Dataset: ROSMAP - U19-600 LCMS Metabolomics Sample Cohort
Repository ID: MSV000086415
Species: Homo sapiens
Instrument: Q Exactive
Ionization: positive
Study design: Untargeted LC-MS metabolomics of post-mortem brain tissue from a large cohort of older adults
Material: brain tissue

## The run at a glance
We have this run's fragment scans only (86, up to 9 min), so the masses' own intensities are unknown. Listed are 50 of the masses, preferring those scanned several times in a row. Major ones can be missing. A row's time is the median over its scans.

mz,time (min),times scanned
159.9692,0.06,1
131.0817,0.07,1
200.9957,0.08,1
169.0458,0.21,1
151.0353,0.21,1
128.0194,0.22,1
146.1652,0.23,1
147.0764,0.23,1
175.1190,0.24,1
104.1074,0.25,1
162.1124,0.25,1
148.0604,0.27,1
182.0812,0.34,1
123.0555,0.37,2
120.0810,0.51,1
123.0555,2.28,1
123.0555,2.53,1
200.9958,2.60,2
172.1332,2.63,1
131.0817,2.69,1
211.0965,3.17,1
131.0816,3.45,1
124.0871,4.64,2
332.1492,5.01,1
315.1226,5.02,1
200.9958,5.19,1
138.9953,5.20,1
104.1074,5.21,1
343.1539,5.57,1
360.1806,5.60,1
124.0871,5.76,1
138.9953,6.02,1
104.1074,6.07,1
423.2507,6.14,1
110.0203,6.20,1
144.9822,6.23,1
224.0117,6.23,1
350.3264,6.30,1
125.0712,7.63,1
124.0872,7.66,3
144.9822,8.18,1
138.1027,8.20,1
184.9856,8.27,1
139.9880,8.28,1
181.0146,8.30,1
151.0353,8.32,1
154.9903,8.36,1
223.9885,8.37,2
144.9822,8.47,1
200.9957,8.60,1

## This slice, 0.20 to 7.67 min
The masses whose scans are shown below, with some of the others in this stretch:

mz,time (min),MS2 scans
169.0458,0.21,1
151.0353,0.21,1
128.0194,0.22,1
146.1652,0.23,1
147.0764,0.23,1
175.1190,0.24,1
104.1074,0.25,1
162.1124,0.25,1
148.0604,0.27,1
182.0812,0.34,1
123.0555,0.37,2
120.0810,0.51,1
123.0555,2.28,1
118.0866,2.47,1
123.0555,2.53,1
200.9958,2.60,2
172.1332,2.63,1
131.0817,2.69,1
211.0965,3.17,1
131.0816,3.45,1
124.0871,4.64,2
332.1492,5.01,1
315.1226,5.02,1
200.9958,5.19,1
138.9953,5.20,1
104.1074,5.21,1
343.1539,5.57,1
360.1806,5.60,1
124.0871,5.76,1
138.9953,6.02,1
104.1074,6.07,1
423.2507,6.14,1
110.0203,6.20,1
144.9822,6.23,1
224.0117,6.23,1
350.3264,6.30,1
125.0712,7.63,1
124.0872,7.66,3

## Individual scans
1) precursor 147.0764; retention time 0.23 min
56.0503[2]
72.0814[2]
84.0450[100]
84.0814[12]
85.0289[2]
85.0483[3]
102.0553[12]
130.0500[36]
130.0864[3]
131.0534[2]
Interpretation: [M+H]+ of Glutamine (C5H10N2O3); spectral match. C(=O)(O)C(N)CCC(N)=O. Compound class: Organic acids and derivatives > Carboxylic acids and derivatives.
Peak formulas, by exact mass: 56.0503: C3H6N+ loss of C2H5NO3 | 84.0450: C4H6NO+ loss of CH5NO2 | 85.0289: C4H5O2+ loss of CH6N2O | 102.0553: C4H8NO2+ loss of CH3NO | 130.0500: C5H8NO3+ loss of NH3

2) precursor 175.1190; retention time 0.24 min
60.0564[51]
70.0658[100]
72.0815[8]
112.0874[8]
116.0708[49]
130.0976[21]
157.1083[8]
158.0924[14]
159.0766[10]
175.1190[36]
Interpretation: [M+H]+, C6H14N4O2, N=C(N)NCCCC(N)C(=O)O, Arginine [level 2]. Belongs to Organic acids and derivatives > Carboxylic acids and derivatives.
Peak formulas, by exact mass: 70.0658: C4H8N+ | 72.0815: C4H10N+ | 112.0874: C5H10N3+ loss of CH5NO2 | 116.0708: C5H10NO2+ (*CCCC(N)C(=O)O) | 130.0976: C5H12N3O+ loss of CH3NO | 157.1083: C6H13N4O+ loss of H2O | 158.0924: C6H12N3O2+ loss of NH3 | 175.1190: C6H15N4O2+ precursor

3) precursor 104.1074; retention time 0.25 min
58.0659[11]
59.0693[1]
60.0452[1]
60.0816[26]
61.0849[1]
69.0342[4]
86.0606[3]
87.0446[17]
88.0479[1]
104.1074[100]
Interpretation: [M]+ of C5H14NO: Choline, C[N+](C)(C)CCO. Confidence 0.96. Likely class: Organonitrogen compounds.
Peak formulas, by exact mass: 58.0659: C3H8N+ dimethyliminium | 60.0452: C2H6NO+ loss of C3H8 | 60.0816: C3H10N+ protonated trimethylamine | 104.1074: C5H14NO+ precursor
Candidates for C5H14NO [M]+, with the chance of each: Choline, C[N+](C)(C)CCO (96%) | other (4%)

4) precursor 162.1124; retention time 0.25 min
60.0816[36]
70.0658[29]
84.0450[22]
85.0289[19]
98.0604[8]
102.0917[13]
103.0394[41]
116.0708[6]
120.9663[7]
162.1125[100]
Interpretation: Composition C7H16NO3+; not identified further. Confidence 1.00.
Peak formulas, by exact mass: 60.0816: C3H10N+ | 70.0658: C4H8N+ loss of C3H8O3 | 84.0450: C4H6NO+ | 85.0289: C4H5O2+ | 98.0604: C5H8NO+ | 102.0917: C5H12NO+ loss of C2H4O2 | 103.0394: C4H7O3+ loss of C3H9N | 116.0708: C5H10NO2+ loss of C2H6O | 162.1125: C7H16NO3+ precursor

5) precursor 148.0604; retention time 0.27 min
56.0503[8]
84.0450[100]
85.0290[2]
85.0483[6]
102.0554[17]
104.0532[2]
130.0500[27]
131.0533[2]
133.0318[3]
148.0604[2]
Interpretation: Level 2: glutamic acid | C5H9NO4 | [M+H]+ | NC(CCC(=O)O)C(=O)O. Class: Carboxylic acids and derivatives.
Peak formulas, by exact mass: 56.0503: C3H6N+ loss of C2H4O4 | 84.0450: C4H6NO+ loss of CH2O2 + H2O | 85.0290: C4H5O2+ loss of CH5NO2 | 102.0554: C4H8NO2+ loss of CH2O2 | 130.0500: C5H8NO3+ loss of H2O | 148.0604: C5H10NO4+ precursor

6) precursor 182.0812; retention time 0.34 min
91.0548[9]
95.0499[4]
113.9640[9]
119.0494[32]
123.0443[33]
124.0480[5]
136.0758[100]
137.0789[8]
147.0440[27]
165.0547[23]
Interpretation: Neutral formula C9H11NO3 ([M+H]+); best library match Tyrosine, SMILES NC(Cc1ccc(O)cc1)C(=O)O. Belongs to Carboxylic acids and derivatives.
Peak formulas, by exact mass: 91.0548: C7H7+ loss of C2H5NO3 | 95.0499: C6H7O+ loss of C3H5NO2 | 119.0494: C8H7O+ loss of CH5NO2 | 123.0443: C7H7O2+ loss of C2H5NO | 136.0758: C8H10NO+ loss of CH2O2 | 147.0440: C9H7O2+ loss of H2O + NH3 | 165.0547: C9H9O3+ loss of NH3

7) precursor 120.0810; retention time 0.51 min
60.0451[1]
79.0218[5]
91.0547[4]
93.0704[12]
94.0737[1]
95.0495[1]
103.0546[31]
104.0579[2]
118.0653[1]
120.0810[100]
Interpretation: Composition C8H10N+; not identified further. Confidence 1.00.
Peak formulas, by exact mass: 91.0547: C7H7+ loss of CH3N | 93.0704: C7H9+ loss of HCN | 103.0546: C8H7+ loss of NH3

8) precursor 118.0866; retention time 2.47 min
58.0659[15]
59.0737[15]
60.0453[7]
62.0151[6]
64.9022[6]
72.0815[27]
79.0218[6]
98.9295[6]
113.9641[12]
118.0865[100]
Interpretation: Composition C5H12NO2+; not identified further. Confidence 1.00.
Peak formulas, by exact mass: 58.0659: C3H8N+ loss of C2H4O2 | 60.0453: C2H6NO+ loss of C3H6O | 72.0815: C4H10N+ loss of CH2O2 | 118.0865: C5H12NO2+ precursor

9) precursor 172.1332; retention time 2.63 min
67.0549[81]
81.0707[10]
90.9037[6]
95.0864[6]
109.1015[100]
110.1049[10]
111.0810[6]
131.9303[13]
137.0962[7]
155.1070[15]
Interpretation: Composition C9H18NO2+; not identified further. Confidence 1.00.
Peak formulas, by exact mass: 67.0549: C5H7+ | 81.0707: C6H9+ loss of C3H9NO2 | 95.0864: C7H11+ loss of C2H7NO2 | 109.1015: C8H13+ loss of CH5NO2 | 111.0810: C7H11O+ loss of C2H7NO | 137.0962: C9H13O+ loss of H2O + NH3 | 155.1070: C9H15O2+ loss of NH3

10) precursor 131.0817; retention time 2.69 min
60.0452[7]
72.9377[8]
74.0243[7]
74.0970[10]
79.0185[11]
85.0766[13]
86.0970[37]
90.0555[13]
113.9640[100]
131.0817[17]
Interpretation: Ion C5H11N2O2+, likely [M+H]+ of C5H10N2O2; structure open. Some main peaks are unassigned, so the spectrum may be mixed.

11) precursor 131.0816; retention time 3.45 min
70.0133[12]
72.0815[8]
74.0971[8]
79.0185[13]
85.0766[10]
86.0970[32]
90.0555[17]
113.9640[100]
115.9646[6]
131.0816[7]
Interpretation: Ion formula probably C5H11N2O2+. The call may need more than this one scan. Some main peaks are unassigned, so the spectrum may be mixed.

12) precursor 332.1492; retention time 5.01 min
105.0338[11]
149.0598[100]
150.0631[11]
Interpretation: [M+NH4]+ of C18H18O5: Diethylene glycol dibenzoate, O=C(OCCOCCOC(=O)c1ccccc1)c1ccccc1. Confidence 0.97. Likely class: Benzene and substituted derivatives.
Peak formulas, by exact mass: 105.0338: C7H5O+ benzoyl | 149.0598: C9H9O2+ (*CCOC(=O)c1ccccc1)
Candidates for C18H18O5 [M+NH4]+, with the chance of each: Diethylene glycol dibenzoate, O=C(OCCOCCOC(=O)c1ccccc1)c1ccccc1 (97%) | other (3%)

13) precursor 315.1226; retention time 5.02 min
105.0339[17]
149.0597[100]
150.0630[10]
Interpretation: Comes out with scan 12, and together they fit one molecule, C18H18O5, as [M+NH4]+ there and [M+H]+ here. Likely Diethylene glycol dibenzoate, O=C(OCCOCCOC(=O)c1ccccc1)c1ccccc1 or a close isomer (C18H18O5, [M+H]+). Confidence 0.89.
Peak formulas, by exact mass: 105.0339: C7H5O+ | 149.0597: C9H9O2+
Candidates for C18H18O5 [M+H]+, with the chance of each: Diethylene glycol dibenzoate, O=C(OCCOCCOC(=O)c1ccccc1)c1ccccc1 (42%) | other (58%)

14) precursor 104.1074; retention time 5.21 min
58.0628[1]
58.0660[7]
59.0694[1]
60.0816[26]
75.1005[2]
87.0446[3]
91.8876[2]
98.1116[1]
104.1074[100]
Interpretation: [M]+ of C5H14NO, probably Choline, C[N+](C)(C)CCO. Confidence 0.76. Likely class: Organonitrogen compounds.
Peak formulas, by exact mass: 58.0660: C3H8N+ dimethyliminium | 60.0816: C3H10N+ protonated trimethylamine | 104.1074: C5H14NO+ precursor
Candidates, with the chance of each: Choline, C[N+](C)(C)CCO as [M]+ (76%) | 1-(trimethylazaniumyl)ethanolate, CC([O-])[N+](C)(C)C as [M+H]+ (3%) | other (21%)

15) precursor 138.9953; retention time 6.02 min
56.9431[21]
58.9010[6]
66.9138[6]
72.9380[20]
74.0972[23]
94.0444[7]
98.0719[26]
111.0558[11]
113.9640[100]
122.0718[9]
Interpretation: Likely iron adduct ion: FeC4H7N2+. Confidence 0.90.

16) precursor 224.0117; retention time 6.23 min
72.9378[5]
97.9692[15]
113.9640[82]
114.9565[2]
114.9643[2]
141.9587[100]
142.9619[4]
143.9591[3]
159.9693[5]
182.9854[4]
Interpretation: Likely inorganic or metal-containing ion. Confidence 0.80.

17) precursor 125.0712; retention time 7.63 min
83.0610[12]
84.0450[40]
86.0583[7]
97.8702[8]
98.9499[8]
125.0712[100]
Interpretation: Composition C6H9N2O+; not identified further. Confidence 0.95.
Peak formulas, by exact mass: 83.0610: C4H7N2+ loss of C2H2O | 84.0450: C4H6NO+ loss of C2H3N | 125.0712: C6H9N2O+ precursor

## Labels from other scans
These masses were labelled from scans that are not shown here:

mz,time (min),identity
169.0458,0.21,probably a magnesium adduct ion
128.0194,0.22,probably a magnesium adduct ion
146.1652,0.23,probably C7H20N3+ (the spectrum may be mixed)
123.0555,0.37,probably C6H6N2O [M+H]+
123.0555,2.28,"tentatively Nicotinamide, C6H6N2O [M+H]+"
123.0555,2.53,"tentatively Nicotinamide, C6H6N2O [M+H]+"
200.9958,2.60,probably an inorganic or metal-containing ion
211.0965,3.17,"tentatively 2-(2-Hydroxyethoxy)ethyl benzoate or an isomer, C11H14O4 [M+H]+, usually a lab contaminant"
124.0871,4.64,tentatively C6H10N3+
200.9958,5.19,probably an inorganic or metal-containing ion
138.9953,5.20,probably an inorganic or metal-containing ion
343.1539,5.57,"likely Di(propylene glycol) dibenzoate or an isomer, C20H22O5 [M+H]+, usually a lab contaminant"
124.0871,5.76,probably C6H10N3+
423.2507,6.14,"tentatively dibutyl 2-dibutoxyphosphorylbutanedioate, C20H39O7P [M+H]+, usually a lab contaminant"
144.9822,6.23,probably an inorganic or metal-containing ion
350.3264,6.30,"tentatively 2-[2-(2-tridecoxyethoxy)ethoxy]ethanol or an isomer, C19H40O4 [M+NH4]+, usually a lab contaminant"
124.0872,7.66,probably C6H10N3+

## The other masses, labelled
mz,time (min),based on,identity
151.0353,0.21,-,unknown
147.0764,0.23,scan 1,"putatively Glutamine, C5H10N2O3 [M+H]+"
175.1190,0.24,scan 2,"putatively Arginine, C6H14N4O2 [M+H]+"
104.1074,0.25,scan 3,"Choline, C5H14NO [M]+"
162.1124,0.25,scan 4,C7H16NO3+
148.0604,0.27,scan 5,"putatively glutamic acid, C5H9NO4 [M+H]+"
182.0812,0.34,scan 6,"putatively Tyrosine, C9H11NO3 [M+H]+"
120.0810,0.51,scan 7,C8H10N+
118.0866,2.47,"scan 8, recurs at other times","C5H12NO2+ (perhaps background, or a peak's tail)"
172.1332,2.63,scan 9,C9H18NO2+
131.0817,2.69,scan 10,probably C5H10N2O2 [M+H]+ (the spectrum may be mixed)
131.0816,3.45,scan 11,tentatively C5H11N2O2+ (the spectrum may be mixed)
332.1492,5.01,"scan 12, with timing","probably [M+NH4]+ of the molecule that gives 315.1226 (likely Diethylene glycol dibenzoate or an isomer), usually a lab contaminant"
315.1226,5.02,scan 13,"likely Diethylene glycol dibenzoate or an isomer, C18H18O5 [M+H]+, usually a lab contaminant"
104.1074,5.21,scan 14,"likely Choline, C5H14NO [M]+"
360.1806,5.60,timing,"probably [M+NH4]+ of the molecule that gives 343.1539 (likely Di(propylene glycol) dibenzoate or an isomer), usually a lab contaminant"
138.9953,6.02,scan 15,probably an iron adduct ion
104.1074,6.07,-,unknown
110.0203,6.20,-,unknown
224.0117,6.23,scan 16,probably an inorganic or metal-containing ion
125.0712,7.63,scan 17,C6H9N2O+

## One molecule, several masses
- At 5.02 min, 2 masses probably come from one molecule, likely Diethylene glycol dibenzoate or an isomer (C18H18O5), usually a lab contaminant: 315.1226 [M+H]+ and 332.1492 [M+NH4]+.
- At 5.57 min, 2 masses probably come from one molecule, likely Di(propylene glycol) dibenzoate or an isomer (C20H22O5), usually a lab contaminant: 343.1539 [M+H]+ and 360.1806 [M+NH4]+.